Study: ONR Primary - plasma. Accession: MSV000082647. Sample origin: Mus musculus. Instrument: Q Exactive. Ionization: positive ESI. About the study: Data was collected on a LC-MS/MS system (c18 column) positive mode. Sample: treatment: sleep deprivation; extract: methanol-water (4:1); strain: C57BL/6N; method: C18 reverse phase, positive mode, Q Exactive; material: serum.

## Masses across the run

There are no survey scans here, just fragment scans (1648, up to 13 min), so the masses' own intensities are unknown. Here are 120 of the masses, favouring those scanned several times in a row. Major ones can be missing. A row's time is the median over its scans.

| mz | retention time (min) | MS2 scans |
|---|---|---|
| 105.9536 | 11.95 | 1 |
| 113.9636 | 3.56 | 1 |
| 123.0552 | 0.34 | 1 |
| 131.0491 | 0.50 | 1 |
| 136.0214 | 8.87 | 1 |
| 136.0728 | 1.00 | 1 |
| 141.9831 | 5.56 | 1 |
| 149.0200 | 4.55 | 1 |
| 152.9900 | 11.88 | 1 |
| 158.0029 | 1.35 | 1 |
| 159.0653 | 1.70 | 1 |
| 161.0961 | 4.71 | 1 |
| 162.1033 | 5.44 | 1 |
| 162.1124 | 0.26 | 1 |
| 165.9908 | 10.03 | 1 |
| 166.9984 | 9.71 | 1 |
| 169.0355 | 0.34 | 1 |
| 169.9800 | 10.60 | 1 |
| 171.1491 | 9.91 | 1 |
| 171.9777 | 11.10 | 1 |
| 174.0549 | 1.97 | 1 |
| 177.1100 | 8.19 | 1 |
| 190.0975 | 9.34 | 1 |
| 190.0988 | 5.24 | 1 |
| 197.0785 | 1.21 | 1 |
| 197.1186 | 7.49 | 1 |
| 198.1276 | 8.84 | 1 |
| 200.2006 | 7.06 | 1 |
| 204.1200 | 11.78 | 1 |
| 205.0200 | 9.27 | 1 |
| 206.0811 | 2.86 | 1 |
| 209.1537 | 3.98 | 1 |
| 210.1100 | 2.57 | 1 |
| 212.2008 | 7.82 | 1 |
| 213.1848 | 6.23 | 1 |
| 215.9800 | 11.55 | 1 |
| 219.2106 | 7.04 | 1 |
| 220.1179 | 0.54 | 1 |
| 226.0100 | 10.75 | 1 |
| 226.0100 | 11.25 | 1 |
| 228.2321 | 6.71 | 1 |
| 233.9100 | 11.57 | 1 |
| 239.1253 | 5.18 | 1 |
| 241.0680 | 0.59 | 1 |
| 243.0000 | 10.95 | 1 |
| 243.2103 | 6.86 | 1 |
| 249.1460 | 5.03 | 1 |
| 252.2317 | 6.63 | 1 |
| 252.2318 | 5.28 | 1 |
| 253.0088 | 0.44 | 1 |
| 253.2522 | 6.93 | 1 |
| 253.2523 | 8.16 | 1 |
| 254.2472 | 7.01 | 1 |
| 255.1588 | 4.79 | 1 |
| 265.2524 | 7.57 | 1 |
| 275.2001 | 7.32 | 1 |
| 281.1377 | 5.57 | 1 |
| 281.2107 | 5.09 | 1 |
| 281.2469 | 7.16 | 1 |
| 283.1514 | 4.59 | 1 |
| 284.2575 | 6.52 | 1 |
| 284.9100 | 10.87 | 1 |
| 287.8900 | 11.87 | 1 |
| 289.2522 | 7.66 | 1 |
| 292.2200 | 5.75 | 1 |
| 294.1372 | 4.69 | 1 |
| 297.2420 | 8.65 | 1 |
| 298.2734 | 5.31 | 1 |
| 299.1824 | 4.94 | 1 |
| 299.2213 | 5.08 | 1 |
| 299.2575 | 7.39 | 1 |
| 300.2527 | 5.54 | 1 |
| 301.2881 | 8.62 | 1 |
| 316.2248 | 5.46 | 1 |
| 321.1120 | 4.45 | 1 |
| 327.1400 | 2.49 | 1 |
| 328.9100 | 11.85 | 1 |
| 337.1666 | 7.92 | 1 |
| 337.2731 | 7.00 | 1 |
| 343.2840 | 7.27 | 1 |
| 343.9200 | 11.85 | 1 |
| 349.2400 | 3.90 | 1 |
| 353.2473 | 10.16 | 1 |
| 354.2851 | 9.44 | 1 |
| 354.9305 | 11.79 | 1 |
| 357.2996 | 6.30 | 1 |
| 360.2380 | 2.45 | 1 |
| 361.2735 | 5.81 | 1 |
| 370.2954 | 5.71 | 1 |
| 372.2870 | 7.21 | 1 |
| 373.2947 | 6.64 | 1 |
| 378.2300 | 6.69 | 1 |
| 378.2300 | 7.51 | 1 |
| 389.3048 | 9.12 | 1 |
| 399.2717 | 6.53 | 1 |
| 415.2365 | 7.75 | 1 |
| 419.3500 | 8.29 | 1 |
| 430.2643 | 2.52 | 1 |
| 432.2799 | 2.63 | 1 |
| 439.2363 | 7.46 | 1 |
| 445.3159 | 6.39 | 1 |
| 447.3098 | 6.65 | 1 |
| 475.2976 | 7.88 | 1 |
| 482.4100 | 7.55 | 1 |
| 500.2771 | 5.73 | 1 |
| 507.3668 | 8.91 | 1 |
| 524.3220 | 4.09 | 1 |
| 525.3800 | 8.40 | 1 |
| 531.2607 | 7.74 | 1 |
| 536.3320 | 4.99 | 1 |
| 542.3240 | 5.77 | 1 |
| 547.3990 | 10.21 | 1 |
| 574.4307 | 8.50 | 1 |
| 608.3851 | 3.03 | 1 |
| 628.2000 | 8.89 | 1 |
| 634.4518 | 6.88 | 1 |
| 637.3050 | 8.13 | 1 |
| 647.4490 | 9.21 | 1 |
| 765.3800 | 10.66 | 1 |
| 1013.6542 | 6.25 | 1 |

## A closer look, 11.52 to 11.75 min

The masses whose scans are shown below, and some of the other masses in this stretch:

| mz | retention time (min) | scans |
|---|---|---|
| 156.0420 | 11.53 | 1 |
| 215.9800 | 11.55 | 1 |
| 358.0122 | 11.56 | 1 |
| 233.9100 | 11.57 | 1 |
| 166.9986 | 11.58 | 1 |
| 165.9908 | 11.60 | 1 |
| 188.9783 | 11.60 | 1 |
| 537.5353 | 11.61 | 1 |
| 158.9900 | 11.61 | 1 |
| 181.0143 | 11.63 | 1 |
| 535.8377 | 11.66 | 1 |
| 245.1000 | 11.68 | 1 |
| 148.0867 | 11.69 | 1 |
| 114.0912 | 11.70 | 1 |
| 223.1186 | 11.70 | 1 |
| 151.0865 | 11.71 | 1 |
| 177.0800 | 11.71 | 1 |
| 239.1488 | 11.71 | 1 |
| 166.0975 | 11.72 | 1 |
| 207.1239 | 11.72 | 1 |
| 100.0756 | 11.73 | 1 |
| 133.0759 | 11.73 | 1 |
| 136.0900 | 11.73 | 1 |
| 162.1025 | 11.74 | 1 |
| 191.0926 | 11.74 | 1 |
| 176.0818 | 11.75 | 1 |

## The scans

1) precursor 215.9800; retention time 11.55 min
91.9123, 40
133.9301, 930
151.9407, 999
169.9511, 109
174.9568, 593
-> Likely inorganic or metal-containing ion.

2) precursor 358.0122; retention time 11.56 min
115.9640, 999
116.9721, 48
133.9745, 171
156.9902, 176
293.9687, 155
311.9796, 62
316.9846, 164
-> Likely inorganic or metal-containing ion.

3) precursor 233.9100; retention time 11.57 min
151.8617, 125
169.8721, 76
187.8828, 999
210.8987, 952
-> Likely inorganic or metal-containing ion.

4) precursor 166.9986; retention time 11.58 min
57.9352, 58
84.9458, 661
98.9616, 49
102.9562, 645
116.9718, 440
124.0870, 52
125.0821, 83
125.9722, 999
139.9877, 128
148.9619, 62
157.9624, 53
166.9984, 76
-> Likely inorganic or metal-containing ion.

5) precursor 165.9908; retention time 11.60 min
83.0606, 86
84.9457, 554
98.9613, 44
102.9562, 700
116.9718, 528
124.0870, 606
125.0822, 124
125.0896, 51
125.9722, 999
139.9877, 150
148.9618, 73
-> Likely inorganic or metal-containing ion.

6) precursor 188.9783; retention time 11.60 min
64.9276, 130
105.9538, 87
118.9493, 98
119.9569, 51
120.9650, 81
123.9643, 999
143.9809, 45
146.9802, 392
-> Likely inorganic or metal-containing ion.

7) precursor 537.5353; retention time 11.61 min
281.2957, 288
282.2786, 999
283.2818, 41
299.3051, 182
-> [M+H]+ of C34H68N2O2; a weak lead is N-[2-(hexadecanoylamino)ethyl]hexadecanamide, CCCCCCCCCCCCCCCC(=O)NCCNC(=O)CCCCCCCCCCCCCCC or something close to it. Class: Fatty Acyls.
Annotated peaks: 281.2957 C18H37N2+; 282.2786 C18H36NO+; 299.3051 C18H39N2O+

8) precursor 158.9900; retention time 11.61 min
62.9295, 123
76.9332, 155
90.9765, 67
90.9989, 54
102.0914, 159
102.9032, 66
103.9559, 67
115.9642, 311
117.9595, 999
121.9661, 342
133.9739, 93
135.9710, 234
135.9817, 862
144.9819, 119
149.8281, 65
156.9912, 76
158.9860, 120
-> Likely inorganic or metal-containing ion.

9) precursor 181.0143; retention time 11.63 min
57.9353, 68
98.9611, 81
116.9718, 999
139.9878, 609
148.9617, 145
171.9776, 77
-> Likely inorganic or metal-containing ion.

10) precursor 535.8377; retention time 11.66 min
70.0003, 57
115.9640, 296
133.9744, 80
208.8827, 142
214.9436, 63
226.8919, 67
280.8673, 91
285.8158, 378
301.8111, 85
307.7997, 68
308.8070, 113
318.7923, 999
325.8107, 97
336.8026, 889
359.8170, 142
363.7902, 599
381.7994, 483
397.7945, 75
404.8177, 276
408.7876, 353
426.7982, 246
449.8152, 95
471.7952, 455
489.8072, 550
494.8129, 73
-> Likely inorganic or metal-containing ion.

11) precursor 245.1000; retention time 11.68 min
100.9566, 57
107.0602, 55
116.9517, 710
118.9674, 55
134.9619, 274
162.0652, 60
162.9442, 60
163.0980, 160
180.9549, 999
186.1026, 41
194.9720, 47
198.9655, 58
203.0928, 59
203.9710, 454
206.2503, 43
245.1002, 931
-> Low-mass fragments fit 163.0980 C8H11N4+, 107.0602 C6H7N2+.

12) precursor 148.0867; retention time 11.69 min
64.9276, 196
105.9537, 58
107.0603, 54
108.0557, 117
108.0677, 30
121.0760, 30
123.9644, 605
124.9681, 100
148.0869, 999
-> Ion C8H10N3+, likely [M+H]+ of C8H9N3; structure open.

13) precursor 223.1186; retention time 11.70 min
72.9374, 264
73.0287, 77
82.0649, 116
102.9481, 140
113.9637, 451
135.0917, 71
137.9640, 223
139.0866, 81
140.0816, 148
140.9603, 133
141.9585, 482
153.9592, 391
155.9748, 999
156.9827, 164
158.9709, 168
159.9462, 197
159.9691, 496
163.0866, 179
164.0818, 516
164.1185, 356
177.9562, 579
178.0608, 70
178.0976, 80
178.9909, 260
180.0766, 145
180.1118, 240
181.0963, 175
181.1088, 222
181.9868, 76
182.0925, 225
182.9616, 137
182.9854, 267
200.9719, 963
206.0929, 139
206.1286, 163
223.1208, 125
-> Best ion formula, uncertain: C9H19O6+. The call may need more than this one scan. Much of the strong signal is not assigned to this ion.

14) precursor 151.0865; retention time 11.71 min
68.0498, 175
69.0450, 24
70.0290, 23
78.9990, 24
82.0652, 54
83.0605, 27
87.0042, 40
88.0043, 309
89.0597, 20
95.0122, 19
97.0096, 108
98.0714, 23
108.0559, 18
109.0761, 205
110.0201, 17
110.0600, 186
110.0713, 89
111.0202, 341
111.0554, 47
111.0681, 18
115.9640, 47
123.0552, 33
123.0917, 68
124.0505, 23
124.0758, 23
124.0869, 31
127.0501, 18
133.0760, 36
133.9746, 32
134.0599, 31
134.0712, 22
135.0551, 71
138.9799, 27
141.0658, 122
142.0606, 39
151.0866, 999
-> Best ion formula, uncertain: C8H11N2O+.

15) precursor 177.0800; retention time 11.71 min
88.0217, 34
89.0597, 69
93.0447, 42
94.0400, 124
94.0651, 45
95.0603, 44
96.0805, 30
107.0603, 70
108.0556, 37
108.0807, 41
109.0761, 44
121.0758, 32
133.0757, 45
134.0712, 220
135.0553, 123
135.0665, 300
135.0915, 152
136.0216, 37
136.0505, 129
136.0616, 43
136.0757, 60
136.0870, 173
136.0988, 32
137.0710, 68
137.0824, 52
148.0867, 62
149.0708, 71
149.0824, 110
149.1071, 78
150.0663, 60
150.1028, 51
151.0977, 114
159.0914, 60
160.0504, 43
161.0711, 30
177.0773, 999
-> Low-mass fragments fit 136.0757 C8H10NO+, 108.0807 C7H10N+, 96.0805 C6H10N+. Often a marker: 136.0757 (tyrosine immonium); isomers are possible.

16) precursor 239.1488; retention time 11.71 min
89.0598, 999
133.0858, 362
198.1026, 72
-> Ion C10H23O6+, likely [M+H]+ of C10H22O6; structure open.
Chance of each structure for C10H22O6 [M+H]+: pentaethylene glycol, OCCOCCOCCOCCOCCO: 47%; none of these: 53%
Annotated peaks: 89.0598 C4H9O2+ (loss of C6H14O4); 133.0858 C6H13O3+ (loss of C4H10O3)

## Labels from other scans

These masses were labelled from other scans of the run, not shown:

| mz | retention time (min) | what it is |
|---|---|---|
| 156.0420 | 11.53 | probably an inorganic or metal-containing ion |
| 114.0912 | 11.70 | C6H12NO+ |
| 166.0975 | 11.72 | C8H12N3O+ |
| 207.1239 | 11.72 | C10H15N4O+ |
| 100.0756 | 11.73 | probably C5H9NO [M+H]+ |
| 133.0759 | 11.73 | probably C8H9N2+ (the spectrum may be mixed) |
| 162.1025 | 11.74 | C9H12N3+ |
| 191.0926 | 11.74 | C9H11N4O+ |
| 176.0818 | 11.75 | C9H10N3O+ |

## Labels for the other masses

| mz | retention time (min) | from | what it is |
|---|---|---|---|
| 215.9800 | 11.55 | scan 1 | probably an inorganic or metal-containing ion |
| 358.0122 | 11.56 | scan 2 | probably an inorganic or metal-containing ion |
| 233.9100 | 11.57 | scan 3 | probably an inorganic or metal-containing ion |
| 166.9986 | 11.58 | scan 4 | probably an inorganic or metal-containing ion |
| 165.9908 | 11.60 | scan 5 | probably an inorganic or metal-containing ion |
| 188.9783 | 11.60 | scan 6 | probably an inorganic or metal-containing ion |
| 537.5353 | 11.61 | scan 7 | tentatively N-[2-(hexadecanoylamino)ethyl]hexadecanamide or an isomer, C34H68N2O2 [M+H]+, usually a lab contaminant |
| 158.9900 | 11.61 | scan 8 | probably an inorganic or metal-containing ion |
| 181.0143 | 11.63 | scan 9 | probably an inorganic or metal-containing ion |
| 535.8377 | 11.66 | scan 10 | probably an inorganic or metal-containing ion |
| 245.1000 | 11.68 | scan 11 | no label |
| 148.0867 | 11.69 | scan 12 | probably C8H9N3 [M+H]+ |
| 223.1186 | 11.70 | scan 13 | tentatively C9H19O6+ (the spectrum may be mixed) |
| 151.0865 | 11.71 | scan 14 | tentatively C8H11N2O+ |
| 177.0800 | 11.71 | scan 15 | no label |
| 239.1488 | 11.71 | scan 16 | probably C10H22O6 [M+H]+ |
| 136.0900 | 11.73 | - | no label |